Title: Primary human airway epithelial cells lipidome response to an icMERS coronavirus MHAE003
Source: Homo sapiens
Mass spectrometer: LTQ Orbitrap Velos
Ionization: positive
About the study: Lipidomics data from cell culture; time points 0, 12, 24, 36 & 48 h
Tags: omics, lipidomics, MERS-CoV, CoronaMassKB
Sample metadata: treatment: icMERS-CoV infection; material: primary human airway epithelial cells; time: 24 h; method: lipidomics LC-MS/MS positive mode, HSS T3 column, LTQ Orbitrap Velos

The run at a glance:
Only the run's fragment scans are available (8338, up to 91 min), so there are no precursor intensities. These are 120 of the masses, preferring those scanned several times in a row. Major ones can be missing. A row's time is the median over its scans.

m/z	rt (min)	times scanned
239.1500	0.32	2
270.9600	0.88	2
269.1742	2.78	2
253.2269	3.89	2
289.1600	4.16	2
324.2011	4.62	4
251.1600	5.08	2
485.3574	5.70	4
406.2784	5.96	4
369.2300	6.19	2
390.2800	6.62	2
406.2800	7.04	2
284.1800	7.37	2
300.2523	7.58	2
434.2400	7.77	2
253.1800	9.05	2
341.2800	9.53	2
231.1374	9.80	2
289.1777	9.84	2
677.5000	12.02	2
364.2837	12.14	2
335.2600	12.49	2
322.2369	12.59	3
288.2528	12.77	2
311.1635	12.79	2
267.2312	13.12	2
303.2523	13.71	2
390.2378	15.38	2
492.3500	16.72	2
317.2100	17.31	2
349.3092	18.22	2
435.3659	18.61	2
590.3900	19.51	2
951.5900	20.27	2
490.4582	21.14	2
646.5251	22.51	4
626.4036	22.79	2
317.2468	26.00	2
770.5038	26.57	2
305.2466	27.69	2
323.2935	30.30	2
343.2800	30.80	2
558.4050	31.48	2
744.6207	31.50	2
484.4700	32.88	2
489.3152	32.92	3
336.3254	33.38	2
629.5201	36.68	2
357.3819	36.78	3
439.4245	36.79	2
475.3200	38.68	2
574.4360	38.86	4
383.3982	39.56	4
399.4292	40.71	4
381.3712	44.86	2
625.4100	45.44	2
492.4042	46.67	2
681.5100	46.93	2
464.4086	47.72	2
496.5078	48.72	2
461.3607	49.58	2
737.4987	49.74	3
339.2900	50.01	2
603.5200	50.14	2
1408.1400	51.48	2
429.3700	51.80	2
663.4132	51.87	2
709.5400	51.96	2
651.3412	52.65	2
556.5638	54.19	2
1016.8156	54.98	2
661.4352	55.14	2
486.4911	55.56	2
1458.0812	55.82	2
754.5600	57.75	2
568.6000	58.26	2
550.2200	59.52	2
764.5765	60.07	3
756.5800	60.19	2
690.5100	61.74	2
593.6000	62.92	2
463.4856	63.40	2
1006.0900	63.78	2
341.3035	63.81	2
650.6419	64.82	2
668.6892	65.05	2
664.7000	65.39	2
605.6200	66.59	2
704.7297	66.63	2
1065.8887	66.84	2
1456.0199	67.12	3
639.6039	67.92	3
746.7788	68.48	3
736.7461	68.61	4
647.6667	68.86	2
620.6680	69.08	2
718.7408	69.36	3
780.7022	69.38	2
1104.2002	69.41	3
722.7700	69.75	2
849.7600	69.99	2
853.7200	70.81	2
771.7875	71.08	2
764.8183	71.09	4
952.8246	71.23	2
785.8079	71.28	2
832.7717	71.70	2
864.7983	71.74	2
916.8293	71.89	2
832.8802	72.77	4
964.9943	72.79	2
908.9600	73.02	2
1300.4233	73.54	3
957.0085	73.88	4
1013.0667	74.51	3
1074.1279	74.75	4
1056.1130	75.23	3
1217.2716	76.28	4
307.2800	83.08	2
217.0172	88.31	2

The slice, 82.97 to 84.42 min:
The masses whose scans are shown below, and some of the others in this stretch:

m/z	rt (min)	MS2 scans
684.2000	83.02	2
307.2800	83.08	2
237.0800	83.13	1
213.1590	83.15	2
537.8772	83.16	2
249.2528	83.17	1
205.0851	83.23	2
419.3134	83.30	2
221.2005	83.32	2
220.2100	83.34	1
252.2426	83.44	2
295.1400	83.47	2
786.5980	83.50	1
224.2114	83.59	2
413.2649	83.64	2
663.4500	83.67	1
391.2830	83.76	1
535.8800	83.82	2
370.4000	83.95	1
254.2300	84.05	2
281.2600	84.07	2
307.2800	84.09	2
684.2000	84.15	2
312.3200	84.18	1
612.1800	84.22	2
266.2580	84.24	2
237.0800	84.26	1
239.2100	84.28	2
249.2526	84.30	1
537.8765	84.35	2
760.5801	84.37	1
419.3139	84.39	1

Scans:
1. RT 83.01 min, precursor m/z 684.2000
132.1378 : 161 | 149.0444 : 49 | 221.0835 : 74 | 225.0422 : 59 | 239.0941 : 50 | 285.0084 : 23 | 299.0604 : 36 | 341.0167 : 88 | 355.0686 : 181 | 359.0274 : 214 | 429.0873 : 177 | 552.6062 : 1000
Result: Likely siloxane background ion. Estimated probability 0.95.

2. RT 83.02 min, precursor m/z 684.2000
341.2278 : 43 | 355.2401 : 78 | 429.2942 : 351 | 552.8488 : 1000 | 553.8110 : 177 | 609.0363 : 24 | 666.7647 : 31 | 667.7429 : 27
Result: Likely siloxane background ion. A better scan would help confirm this. Estimated probability 0.93.

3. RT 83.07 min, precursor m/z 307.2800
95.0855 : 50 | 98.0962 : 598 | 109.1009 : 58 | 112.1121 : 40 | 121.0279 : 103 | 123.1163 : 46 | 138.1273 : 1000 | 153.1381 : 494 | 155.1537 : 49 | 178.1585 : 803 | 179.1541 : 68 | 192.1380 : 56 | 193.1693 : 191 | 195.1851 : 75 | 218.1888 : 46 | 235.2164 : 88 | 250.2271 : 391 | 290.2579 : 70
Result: Low-mass fragments fit 98.0962 C6H12N+.

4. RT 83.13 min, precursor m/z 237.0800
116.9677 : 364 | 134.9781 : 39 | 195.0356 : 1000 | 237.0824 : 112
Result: Likely inorganic or metal-containing ion. Estimated probability 0.93.

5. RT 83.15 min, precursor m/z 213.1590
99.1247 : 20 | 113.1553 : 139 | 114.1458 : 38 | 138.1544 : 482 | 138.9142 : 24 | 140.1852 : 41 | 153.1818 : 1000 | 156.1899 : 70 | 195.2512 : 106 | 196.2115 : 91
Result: The ion is C11H21N2O2+. A better scan would help confirm this. Much of the strong signal is not assigned to this ion.

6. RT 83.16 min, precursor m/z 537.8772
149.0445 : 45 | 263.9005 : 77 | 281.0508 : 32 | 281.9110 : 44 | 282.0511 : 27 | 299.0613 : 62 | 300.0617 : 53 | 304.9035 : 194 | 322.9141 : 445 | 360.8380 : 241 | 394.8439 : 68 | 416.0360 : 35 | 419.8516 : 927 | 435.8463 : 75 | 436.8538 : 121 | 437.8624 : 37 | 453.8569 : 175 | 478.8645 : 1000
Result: Likely inorganic or metal-containing ion. Estimated probability 0.80.

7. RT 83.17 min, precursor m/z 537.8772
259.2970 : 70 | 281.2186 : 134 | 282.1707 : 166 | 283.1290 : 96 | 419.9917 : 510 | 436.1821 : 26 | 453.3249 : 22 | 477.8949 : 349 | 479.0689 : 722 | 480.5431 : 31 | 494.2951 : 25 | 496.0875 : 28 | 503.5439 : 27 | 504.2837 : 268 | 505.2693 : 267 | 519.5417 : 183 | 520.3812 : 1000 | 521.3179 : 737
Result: Likely inorganic or metal-containing ion. A better scan would help confirm this. Estimated probability 0.78.

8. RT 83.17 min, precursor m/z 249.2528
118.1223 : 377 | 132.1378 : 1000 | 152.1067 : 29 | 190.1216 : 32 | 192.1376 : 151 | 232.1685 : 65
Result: Low-mass fragments fit 132.1378 C7H18NO+, 118.1223 C6H16NO+.

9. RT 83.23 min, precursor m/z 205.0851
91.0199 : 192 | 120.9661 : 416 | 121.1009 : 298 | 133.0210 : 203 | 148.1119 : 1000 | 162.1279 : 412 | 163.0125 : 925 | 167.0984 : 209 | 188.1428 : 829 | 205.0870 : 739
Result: Low-mass fragments fit 121.1009 C9H13+.

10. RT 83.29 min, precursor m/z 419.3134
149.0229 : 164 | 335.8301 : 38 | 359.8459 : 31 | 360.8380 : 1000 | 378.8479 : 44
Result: Ion C26H43O4+, likely [M+H]+ of C26H42O4; structure open. Much of the strong signal is not assigned to this ion.

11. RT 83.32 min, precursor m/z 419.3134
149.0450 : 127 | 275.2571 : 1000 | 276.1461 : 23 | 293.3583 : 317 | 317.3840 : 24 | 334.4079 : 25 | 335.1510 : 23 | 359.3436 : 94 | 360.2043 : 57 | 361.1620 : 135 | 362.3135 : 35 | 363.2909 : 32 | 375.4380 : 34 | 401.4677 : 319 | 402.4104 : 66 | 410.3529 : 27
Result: Ion formula probably C26H43O4+. Estimated probability 0.68.
Possible structures for C26H42O4 [M+H]+ (probability): Maxacalcitol, C=C1C(=CC=C2CCCC3(C)C2CCC3C(C)OCCC(C)(C)O)CC(O)CC1O, p=0.26 | something else, p=0.74
Peak formulas, by exact mass: 275.2571 C16H35O3+ (C10H8O lost)

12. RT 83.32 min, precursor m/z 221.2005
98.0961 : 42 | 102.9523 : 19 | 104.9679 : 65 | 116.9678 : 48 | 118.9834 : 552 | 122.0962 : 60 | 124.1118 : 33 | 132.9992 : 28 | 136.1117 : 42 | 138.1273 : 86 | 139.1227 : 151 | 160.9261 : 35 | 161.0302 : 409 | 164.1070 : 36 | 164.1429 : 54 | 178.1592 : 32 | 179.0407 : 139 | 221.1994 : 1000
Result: Ion formula probably C14H25N2+. Another ion of the same compound would help confirm this.

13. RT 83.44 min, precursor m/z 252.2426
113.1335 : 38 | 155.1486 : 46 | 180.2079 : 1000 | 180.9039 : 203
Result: The ion is C15H30N3+. A better scan would help confirm this. Much of the strong signal is not assigned to this ion.

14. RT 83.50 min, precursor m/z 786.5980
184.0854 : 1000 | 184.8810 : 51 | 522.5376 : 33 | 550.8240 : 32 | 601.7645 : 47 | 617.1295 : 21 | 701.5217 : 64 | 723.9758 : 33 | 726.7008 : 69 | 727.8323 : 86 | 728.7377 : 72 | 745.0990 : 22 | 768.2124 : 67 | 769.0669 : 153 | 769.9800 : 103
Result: Ion formula probably C44H85NO8P+. Estimated probability 0.58.
Peak formulas, by exact mass: 701.5217 C43H74O5P+

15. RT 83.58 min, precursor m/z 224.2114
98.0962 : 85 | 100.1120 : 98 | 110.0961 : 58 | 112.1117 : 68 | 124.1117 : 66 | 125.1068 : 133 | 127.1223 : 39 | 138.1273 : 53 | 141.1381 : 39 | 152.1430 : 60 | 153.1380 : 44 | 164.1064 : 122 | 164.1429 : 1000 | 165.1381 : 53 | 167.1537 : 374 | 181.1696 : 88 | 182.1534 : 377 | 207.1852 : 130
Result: Ion C13H26N3+, likely [M+H]+ of C13H25N3; structure open. Estimated probability 0.87.
Possible structures for C13H25N3 [M+H]+ (probability): CC(C)C1N2CC3(C)CN1CC(C)(C2)C3N, p=0.11 | something else, p=0.89
Peak formulas, by exact mass: 98.0962 C6H12N+ (C7H14N2 lost) | 100.1120 C6H14N+ (C7H12N2 lost) | 110.0961 C7H12N+ (C6H14N2 lost) | 112.1117 C7H14N+ (C6H12N2 lost) | 124.1117 C8H14N+ (C5H12N2 lost) | 125.1068 C7H13N2+ (C6H13N lost) | 138.1273 C9H16N+ (C4H10N2 lost) | 152.1430 C10H18N+ (C3H8N2 lost) | 153.1380 C9H17N2+ (C4H9N lost) | 164.1429 C11H18N+ (C2H8N2 lost) | 165.1381 C10H17N2+ (C3H9N lost) | 167.1537 C10H19N2+ (C3H7N lost) | 181.1696 C11H21N2+ (C2H5N lost) | 207.1852 C13H23N2+ (NH3 lost)

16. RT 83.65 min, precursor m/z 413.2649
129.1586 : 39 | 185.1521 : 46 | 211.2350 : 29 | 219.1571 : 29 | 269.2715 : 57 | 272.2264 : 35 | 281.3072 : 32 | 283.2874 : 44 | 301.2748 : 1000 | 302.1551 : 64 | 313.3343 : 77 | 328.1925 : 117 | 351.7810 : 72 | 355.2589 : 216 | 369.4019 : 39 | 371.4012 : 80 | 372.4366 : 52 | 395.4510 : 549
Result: Ion formula probably C24H38NaO4+.

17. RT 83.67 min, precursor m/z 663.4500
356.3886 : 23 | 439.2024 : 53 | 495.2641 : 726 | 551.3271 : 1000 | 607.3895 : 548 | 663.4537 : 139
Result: [M+H]+ of C42H63O4P, probably Tris(2,4-di-tert-butylphenyl)phosphate, CC(C)(C)c1ccc(OP(=O)(Oc2ccc(C(C)(C)C)cc2C(C)(C)C)Oc2ccc(C(C)(C)C)cc2C(C)(C)C)c(C(C)(C)C)c1. Estimated probability 0.80.
Possible structures for C42H63O4P [M+H]+ (probability): Tris(2,4-di-tert-butylphenyl)phosphate, CC(C)(C)c1ccc(OP(=O)(Oc2ccc(C(C)(C)C)cc2C(C)(C)C)Oc2ccc(C(C)(C)C)cc2C(C)(C)C)c(C(C)(C)C)c1, p=0.80 | tris(3,5-ditert-butylphenyl) phosphate, CC(C)(C)c1cc(OP(=O)(Oc2cc(C(C)(C)C)cc(C(C)(C)C)c2)Oc2cc(C(C)(C)C)cc(C(C)(C)C)c2)cc(C(C)(C)C)c1, p=0.04 | something else, p=0.16
Peak formulas, by exact mass: 439.2024 C26H32O4P+ | 495.2641 C30H40O4P+ (C12H24 lost) | 551.3271 C34H48O4P+ (C8H16 lost) | 607.3895 C38H56O4P+ (C4H8 lost) | 663.4537 C42H64O4P+ (precursor)

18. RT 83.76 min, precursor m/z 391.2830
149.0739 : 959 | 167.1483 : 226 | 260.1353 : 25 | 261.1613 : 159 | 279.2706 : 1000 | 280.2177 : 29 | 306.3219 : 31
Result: Ion formula probably C24H39O4+. A better scan would help confirm this. Much of the strong signal is not assigned to this ion.

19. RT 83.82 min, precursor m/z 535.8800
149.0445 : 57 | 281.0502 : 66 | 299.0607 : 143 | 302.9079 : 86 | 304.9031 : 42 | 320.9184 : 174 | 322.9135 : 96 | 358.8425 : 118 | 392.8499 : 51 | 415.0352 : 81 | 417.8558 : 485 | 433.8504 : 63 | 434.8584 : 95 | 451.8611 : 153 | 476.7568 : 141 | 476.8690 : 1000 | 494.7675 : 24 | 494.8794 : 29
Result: Likely inorganic or metal-containing ion. Estimated probability 0.80.

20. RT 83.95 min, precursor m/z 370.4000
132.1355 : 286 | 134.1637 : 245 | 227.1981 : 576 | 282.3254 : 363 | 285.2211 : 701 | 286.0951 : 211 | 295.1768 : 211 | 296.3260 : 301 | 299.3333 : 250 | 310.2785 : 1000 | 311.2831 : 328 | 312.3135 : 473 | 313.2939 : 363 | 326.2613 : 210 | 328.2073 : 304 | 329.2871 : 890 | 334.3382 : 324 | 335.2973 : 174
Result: Ion formula probably C24H52NO+. A better scan would help confirm this. Much of the strong signal is not assigned to this ion.

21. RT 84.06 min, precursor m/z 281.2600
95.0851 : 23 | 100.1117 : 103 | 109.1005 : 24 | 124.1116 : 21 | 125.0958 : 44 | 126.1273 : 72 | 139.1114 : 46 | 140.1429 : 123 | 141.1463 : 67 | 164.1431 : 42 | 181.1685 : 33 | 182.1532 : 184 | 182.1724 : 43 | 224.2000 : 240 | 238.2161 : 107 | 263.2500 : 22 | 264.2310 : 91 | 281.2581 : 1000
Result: Ion C17H33N2O+, likely [M+H]+ of C17H32N2O; structure open. Estimated probability 0.73.
Peak formulas, by exact mass: 95.0851 C7H11+ (C10H22N2O lost) | 100.1117 C6H14N+ (C11H19NO lost) | 109.1005 C8H13+ (C9H20N2O lost) | 124.1116 C8H14N+ (C9H19NO lost) | 125.0958 C8H13O+ (C9H20N2 lost) | 126.1273 C8H16N+ (C9H17NO lost) | 139.1114 C9H15O+ (C8H18N2 lost) | 140.1429 C9H18N+ (C8H15NO lost) | 164.1431 C11H18N+ (C6H15NO lost) | 181.1685 C11H21N2+ (C6H12O lost) | 182.1532 C11H20NO+ (C6H13N lost) | 224.2000 C14H26NO+ (C3H7N lost) | 238.2161 C15H28NO+ (C2H5N lost) | 264.2310 C17H30NO+ (NH3 lost) | 281.2581 C17H33N2O+ (precursor)

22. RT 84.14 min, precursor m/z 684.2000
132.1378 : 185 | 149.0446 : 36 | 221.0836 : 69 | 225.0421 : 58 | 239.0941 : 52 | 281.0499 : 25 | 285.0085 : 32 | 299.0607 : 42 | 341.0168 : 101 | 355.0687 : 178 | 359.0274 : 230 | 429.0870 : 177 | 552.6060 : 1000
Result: Likely siloxane background ion. Estimated probability 0.95.

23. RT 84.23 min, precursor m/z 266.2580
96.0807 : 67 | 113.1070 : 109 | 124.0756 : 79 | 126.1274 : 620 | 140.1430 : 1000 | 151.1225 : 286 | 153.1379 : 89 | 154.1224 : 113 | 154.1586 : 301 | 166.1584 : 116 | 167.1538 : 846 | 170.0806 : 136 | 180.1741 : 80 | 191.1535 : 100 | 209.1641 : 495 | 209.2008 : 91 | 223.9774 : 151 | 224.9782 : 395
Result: Low-mass fragments fit 167.1538 C10H19N2+, 166.1584 C11H20N+, 154.1586 C10H20N+, 153.1379 C9H17N2+, 151.1225 C9H15N2+, 140.1430 C9H18N+, 126.1274 C8H16N+, 113.1070 C6H13N2+, 96.0807 C6H10N+. Candidate ion formulas, none certain: C16H32N3+, score 0.12.

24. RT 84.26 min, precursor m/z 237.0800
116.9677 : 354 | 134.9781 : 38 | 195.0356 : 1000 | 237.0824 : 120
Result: Likely inorganic or metal-containing ion. Estimated probability 0.93.

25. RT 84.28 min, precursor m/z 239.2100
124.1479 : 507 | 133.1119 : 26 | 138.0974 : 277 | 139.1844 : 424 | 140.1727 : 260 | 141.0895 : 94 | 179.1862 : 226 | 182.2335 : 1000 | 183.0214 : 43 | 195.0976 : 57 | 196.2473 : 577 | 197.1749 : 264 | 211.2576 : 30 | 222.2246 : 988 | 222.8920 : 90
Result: The ion is C14H27N2O+. A better scan would help confirm this. Much of the strong signal is not assigned to this ion.

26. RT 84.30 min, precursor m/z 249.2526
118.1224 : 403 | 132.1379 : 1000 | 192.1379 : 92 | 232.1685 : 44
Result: Low-mass fragments fit 132.1379 C7H18NO+, 118.1224 C6H16NO+.

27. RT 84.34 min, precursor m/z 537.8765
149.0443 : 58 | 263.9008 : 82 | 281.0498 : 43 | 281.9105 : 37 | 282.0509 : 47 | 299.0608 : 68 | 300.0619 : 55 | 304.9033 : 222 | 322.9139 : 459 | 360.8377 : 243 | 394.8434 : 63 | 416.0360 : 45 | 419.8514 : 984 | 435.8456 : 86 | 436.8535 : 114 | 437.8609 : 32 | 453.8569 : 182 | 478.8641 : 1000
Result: Likely inorganic or metal-containing ion. Estimated probability 0.80.

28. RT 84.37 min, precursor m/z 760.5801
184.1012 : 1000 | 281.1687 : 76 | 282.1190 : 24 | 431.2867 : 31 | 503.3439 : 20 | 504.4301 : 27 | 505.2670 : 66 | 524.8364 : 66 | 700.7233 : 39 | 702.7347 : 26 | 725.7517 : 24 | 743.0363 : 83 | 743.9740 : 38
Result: Ion formula probably C42H83NO8P+. Estimated probability 0.59.

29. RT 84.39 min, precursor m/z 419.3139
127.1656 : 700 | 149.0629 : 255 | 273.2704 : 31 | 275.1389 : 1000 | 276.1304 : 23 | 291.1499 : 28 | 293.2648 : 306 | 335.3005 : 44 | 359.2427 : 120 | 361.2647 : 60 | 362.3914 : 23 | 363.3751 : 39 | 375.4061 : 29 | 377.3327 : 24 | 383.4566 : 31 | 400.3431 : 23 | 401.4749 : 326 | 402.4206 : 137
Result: Ion formula probably C26H43O4+. A better scan would help confirm this. Much of the strong signal is not assigned to this ion.

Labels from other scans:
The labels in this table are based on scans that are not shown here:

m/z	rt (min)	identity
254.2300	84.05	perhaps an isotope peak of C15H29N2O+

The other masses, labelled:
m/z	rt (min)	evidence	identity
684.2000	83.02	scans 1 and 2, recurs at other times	probably a siloxane background ion (perhaps background, or a peak's tail)
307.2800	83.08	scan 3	unlabelled
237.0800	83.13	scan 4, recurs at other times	probably an inorganic or metal-containing ion (perhaps background, or a peak's tail)
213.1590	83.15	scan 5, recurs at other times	probably C11H21N2O2+ (the spectrum may be mixed) (perhaps background, or a peak's tail)
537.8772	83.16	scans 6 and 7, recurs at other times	probably an inorganic or metal-containing ion (perhaps background, or a peak's tail)
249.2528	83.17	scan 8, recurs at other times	unlabelled (perhaps background, or a peak's tail)
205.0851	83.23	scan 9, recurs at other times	unlabelled (perhaps background, or a peak's tail)
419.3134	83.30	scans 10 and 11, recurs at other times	probably C26H42O4 [M+H]+ (the spectrum may be mixed) (perhaps background, or a peak's tail)
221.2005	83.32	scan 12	tentatively C14H25N2+
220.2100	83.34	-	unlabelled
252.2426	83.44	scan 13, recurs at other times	probably C15H30N3+ (the spectrum may be mixed) (perhaps background, or a peak's tail)
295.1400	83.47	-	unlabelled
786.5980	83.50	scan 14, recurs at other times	tentatively C44H85NO8P+ (perhaps background, or a peak's tail)
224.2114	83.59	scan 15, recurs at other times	probably C13H25N3 [M+H]+ (perhaps background, or a peak's tail)
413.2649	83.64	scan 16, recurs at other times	tentatively C24H38NaO4+ (perhaps background, or a peak's tail)
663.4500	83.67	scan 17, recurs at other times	likely Tris(2,4-di-tert-butylphenyl)phosphate, C42H63O4P [M+H]+, usually a lab contaminant (perhaps background, or a peak's tail)
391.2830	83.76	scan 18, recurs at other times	tentatively C24H39O4+ (the spectrum may be mixed) (perhaps background, or a peak's tail)
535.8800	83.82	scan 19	probably an inorganic or metal-containing ion
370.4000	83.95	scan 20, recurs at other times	tentatively C24H52NO+ (the spectrum may be mixed) (perhaps background, or a peak's tail)
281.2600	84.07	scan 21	probably C17H32N2O [M+H]+
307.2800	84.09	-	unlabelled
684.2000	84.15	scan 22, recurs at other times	probably a siloxane background ion (perhaps background, or a peak's tail)
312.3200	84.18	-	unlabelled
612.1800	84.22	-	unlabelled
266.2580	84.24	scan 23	unlabelled
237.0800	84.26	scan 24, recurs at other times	probably an inorganic or metal-containing ion (perhaps background, or a peak's tail)
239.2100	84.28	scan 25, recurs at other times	probably C14H27N2O+ (the spectrum may be mixed) (perhaps background, or a peak's tail)
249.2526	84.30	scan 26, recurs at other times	unlabelled (perhaps background, or a peak's tail)
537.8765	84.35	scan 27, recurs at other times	probably an inorganic or metal-containing ion (perhaps background, or a peak's tail)
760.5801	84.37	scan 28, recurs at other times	tentatively C42H83NO8P+ (perhaps background, or a peak's tail)
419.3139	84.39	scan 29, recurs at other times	tentatively C26H43O4+ (the spectrum may be mixed) (perhaps background, or a peak's tail)